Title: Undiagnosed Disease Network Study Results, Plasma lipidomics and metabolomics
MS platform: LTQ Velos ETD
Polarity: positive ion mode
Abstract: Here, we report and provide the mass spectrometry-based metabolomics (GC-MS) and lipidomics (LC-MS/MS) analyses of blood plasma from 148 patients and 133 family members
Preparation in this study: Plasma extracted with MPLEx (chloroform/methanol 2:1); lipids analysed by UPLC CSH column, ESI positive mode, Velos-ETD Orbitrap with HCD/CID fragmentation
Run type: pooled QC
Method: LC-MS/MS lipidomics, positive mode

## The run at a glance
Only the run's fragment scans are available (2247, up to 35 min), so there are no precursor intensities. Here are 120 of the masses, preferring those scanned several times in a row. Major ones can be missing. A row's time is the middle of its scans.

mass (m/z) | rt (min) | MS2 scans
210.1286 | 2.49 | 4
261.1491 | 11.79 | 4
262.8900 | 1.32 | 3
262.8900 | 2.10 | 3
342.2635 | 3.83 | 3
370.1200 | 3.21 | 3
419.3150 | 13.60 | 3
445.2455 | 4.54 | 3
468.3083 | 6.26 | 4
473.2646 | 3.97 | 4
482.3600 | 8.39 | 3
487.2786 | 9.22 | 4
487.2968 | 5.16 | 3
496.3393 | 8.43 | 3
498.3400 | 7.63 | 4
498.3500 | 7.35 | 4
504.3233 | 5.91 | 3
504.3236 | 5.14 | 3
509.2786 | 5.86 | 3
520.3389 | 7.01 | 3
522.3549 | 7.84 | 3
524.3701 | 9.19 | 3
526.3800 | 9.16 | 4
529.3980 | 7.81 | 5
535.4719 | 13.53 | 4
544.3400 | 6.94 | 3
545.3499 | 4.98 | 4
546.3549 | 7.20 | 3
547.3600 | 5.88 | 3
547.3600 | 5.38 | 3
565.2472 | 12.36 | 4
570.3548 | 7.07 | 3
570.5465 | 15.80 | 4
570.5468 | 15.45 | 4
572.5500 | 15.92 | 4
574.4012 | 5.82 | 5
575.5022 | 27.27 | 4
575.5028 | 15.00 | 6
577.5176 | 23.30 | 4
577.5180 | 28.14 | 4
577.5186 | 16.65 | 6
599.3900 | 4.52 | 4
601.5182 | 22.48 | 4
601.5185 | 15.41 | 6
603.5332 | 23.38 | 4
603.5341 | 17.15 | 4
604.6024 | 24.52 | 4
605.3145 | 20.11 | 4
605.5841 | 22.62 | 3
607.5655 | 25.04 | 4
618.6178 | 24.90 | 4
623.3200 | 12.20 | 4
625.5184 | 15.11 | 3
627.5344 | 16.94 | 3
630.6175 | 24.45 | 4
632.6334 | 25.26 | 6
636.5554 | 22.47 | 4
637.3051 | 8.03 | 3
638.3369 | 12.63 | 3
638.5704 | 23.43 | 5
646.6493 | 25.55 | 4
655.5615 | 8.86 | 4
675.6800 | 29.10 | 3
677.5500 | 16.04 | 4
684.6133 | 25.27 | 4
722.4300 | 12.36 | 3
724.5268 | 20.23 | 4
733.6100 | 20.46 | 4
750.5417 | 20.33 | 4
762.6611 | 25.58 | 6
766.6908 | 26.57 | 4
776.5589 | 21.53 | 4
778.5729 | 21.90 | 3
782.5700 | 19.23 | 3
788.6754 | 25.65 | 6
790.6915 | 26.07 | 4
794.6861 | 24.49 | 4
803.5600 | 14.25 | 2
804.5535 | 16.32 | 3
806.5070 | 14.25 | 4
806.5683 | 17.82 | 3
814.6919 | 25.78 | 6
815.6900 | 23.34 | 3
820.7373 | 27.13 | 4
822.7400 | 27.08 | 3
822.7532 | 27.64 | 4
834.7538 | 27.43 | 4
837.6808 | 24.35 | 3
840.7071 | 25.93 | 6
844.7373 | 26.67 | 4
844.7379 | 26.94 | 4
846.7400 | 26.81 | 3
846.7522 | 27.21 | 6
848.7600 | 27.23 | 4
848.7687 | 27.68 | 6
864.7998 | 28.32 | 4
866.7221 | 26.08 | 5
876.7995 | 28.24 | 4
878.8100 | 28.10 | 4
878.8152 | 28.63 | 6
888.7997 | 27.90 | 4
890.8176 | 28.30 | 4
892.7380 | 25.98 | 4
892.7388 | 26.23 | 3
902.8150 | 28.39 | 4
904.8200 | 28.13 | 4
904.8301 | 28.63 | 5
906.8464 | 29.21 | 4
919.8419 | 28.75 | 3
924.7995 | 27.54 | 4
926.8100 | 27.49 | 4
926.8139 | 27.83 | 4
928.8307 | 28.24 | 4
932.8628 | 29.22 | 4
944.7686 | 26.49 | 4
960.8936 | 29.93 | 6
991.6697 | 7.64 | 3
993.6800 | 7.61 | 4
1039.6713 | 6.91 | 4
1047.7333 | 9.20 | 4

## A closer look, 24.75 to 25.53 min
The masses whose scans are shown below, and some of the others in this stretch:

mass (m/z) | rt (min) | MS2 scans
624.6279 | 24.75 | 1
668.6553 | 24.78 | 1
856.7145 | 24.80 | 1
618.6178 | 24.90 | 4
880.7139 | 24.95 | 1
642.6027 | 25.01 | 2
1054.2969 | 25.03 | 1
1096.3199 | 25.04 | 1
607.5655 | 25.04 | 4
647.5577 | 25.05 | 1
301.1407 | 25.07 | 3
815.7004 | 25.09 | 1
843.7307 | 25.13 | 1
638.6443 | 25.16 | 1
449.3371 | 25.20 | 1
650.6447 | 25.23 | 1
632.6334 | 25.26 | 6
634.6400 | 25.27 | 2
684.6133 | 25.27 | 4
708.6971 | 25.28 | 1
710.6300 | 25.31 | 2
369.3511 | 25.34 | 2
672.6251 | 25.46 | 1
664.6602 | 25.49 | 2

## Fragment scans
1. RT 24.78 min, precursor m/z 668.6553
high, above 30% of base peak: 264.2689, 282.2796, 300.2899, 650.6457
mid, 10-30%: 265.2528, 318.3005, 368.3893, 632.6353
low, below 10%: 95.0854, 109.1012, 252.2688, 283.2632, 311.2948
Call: Probably Cer 42:0;O3, C42H85NO4, as [M+H]+. Estimated probability 0.72.
Peaks:
  650.6457: C42H84NO3+ (loss of H2O)
  632.6353: C42H82NO2+ (loss of 2 H2O)
  368.3893: C24H50NO+
  318.3005: C18H40NO3+
  300.2899: C18H38NO2+
  282.2796: C18H36NO+
  265.2528: C18H33O+
  264.2689: C18H34N+
  252.2688: C17H34N+

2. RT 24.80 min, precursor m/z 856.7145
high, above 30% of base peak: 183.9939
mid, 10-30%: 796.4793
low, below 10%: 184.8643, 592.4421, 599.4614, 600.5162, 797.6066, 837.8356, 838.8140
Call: Composition C50H99NO7P+; not identified further. This scan alone may not settle the call.

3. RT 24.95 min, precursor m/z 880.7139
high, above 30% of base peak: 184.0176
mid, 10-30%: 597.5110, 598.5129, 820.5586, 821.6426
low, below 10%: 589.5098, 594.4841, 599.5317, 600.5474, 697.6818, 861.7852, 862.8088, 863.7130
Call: Ion formula probably C52H99NO7P+. This scan alone may not settle the call.

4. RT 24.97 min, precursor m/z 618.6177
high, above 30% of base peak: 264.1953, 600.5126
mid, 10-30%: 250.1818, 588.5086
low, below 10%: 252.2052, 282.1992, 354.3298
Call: Composition C41H80NO2+; not identified further. This scan alone may not settle the call. Much of the strong signal is not assigned to this ion.

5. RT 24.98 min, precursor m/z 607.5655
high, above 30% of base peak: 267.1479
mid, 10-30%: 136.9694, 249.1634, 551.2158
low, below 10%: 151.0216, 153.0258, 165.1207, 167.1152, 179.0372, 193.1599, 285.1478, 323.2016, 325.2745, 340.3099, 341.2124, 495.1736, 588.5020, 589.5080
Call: Composition C39H75O4+; not identified further. This scan alone may not settle the call. Much of the strong signal is not assigned to this ion.

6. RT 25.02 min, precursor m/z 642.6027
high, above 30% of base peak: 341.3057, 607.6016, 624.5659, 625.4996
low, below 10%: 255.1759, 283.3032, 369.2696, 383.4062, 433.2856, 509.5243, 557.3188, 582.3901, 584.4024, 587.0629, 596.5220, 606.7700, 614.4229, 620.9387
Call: Ion formula probably C39H80NO5+.

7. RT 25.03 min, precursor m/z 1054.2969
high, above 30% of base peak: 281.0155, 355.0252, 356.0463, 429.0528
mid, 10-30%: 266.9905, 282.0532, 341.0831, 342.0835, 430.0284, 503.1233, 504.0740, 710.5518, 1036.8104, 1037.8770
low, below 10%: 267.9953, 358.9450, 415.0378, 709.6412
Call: Reads as siloxane background ion. This scan alone may not settle the call. Estimated probability 0.93.

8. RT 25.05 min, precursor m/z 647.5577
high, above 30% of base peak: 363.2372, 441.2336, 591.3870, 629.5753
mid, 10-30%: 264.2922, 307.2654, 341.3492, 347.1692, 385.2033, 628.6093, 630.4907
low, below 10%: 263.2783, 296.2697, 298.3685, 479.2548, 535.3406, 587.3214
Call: Composition C39H76NaO5+; not identified further. This scan alone may not settle the call.

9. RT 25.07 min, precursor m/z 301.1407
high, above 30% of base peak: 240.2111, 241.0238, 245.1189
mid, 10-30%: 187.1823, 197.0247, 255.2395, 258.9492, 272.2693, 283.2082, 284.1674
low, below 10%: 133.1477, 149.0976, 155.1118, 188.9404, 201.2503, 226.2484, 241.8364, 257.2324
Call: Composition C16H22NaO4+; not identified further. This ion alone may not settle the call. Much of the strong signal is not assigned to this ion.

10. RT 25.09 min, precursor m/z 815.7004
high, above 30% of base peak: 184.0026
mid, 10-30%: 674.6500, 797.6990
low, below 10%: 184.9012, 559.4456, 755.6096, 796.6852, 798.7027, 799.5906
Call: Ion formula probably C47H96N2O6P+. This scan alone may not settle the call.

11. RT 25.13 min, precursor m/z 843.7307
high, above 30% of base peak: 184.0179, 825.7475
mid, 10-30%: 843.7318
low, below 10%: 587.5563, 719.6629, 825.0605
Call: Ion formula probably C49H100N2O6P+. This scan alone may not settle the call.

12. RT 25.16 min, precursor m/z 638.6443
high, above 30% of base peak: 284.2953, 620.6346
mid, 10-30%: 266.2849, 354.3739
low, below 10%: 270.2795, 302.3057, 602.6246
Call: Probably Cer 41:0;O2, C41H83NO3, as [M+H]+. Estimated probability 0.82.
Peaks:
  620.6346: C41H82NO2+ (loss of H2O)
  602.6246: C41H80NO+ (loss of 2 H2O)
  354.3739: C23H48NO+
  302.3057: C18H40NO2+
  284.2953: C18H38NO+
  266.2849: C18H36N+

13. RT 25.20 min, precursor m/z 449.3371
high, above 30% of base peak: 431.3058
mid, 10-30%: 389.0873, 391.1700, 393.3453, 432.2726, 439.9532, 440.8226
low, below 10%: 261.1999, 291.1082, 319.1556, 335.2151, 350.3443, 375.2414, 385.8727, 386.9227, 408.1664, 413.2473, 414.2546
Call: Ion formula probably C26H45N2O4+. This scan alone may not settle the call.

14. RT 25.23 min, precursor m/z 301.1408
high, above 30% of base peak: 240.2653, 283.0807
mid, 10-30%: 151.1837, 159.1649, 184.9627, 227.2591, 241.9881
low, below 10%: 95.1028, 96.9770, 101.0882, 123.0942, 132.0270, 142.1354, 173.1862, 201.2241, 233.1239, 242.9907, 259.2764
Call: Composition C16H22NaO4+; not identified further. This ion alone may not settle the call. Much of the strong signal is not assigned to this ion.

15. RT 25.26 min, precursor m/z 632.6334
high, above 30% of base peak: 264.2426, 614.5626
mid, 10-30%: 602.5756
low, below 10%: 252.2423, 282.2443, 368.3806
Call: Composition C42H82NO2+; not identified further. This scan alone may not settle the call. Much of the strong signal is not assigned to this ion.

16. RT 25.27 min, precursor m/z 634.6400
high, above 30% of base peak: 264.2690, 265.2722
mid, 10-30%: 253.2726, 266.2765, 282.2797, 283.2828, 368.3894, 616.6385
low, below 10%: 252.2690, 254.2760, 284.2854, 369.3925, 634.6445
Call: Ion formula probably C42H82NO2+. The selected precursor is its M+2 isotope peak.

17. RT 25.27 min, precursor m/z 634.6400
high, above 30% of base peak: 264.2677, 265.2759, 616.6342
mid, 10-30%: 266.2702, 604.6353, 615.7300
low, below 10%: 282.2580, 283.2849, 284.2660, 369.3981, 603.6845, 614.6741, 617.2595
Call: Ion formula probably C42H82NO2+. The selected precursor is its M+2 isotope peak.

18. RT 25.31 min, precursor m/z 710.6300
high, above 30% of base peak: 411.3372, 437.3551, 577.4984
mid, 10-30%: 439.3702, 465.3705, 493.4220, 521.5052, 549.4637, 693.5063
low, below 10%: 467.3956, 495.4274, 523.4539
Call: Composition C43H84NO6+; not identified further. This scan alone may not settle the call. Much of the strong signal is not assigned to this ion.

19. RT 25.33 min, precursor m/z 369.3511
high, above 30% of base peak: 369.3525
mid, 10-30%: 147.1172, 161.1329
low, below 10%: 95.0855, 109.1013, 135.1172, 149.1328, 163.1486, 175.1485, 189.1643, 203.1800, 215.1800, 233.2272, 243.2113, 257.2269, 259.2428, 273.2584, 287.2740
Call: Composition C27H45+; not identified further. Estimated probability 1.00. Likely class: Steroids and steroid derivatives.
Peaks:
  369.3525: C27H45+ (precursor)
  287.2740: C21H35+ (loss of C6H10)
  273.2584: C20H33+ (loss of C7H12)
  259.2428: C19H31+
  257.2269: C19H29+
  243.2113: C18H27+
  233.2272: C17H29+
  215.1800: C16H23+
  203.1800: C15H23+
  189.1643: C14H21+
  175.1485: C13H19+
  163.1486: C12H19+
  161.1329: C12H17+
  149.1328: C11H17+
  147.1172: C11H15+
  135.1172: C10H15+
  109.1013: C8H13+
  95.0855: C7H11+

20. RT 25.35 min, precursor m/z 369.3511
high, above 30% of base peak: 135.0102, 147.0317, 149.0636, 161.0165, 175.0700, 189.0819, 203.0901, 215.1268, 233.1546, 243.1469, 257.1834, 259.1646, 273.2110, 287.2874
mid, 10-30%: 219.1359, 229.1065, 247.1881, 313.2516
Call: Composition C27H45+; not identified further. This scan alone may not settle the call. Much of the strong signal is not assigned to this ion.

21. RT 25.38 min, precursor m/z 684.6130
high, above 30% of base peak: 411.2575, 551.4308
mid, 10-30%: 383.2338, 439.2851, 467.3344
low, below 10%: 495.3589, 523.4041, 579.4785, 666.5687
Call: Composition C41H82NO6+; not identified further. This scan alone may not settle the call. Much of the strong signal is not assigned to this ion.

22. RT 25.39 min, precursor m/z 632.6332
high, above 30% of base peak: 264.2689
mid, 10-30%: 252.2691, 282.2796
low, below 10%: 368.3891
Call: Lipid: Cer 18:1;O2/24:0 (C42H83NO3, [M+H-H2O]+).
Peaks:
  282.2796: C18H36NO+
  264.2689: C18H34N+
  252.2691: C17H34N+

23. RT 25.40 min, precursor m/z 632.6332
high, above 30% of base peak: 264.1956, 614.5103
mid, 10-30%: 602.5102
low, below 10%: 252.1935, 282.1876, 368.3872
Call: Composition C42H82NO2+; not identified further. This scan alone may not settle the call. Much of the strong signal is not assigned to this ion.

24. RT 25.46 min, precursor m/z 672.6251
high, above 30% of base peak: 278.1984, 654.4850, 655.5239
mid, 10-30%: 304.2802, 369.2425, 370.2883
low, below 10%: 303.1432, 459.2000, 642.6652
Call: Composition C42H83NNaO3+; not identified further. This ion alone may not settle the call.

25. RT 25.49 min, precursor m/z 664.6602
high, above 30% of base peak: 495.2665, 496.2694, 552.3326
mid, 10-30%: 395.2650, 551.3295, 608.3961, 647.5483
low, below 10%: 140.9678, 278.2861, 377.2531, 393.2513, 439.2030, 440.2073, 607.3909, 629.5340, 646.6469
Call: Ion formula probably C43H86NO3+. Much of the strong signal is not assigned to this ion.

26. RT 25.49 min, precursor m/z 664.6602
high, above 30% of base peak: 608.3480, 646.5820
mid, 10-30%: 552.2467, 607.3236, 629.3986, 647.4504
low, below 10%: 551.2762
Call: Ion formula probably C43H86NO3+. This scan alone may not settle the call. Much of the strong signal is not assigned to this ion.

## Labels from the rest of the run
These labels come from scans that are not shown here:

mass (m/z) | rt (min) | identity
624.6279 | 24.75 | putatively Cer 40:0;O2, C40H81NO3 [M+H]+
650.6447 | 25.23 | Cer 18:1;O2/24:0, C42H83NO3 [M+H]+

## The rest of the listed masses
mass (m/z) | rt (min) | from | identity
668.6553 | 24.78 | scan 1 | likely Cer 42:0;O3, C42H85NO4 [M+H]+
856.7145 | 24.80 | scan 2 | probably C50H99NO7P+
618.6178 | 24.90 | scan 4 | probably C41H80NO2+ (the spectrum may be mixed)
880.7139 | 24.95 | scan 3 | tentatively C52H99NO7P+
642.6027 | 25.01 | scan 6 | tentatively C39H80NO5+
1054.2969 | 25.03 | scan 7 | probably a siloxane background ion
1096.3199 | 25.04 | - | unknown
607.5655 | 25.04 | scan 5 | probably C39H75O4+ (the spectrum may be mixed)
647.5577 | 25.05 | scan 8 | probably C39H76NaO5+
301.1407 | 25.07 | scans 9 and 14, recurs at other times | probably C16H22NaO4+ (the spectrum may be mixed) (perhaps background, or a peak's tail)
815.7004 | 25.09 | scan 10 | tentatively C47H96N2O6P+
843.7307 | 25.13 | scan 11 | tentatively C49H100N2O6P+
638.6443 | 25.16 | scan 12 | likely Cer 41:0;O2, C41H83NO3 [M+H]+
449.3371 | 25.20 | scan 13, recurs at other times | tentatively C26H45N2O4+ (perhaps background, or a peak's tail)
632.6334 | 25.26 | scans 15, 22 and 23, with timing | probably [M+H-H2O]+ of the molecule that gives 650.6447 (Cer 18:1;O2/24:0)
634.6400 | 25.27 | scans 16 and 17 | perhaps an isotope peak of C42H82NO2+
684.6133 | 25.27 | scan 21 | probably C41H82NO6+ (the spectrum may be mixed)
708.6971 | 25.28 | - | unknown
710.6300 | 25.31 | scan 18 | probably C43H84NO6+ (the spectrum may be mixed)
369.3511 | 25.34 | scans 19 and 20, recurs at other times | C27H45+ (perhaps background, or a peak's tail)
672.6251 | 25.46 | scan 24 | probably C42H83NNaO3+
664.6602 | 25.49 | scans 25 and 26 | tentatively C43H86NO3+ (the spectrum may be mixed)

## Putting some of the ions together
- At 25.23 min, 2 masses probably come from one molecule, Cer 18:1;O2/24:0 (C42H83NO3): 650.6447 [M+H]+ and 632.6334 [M+H-H2O]+.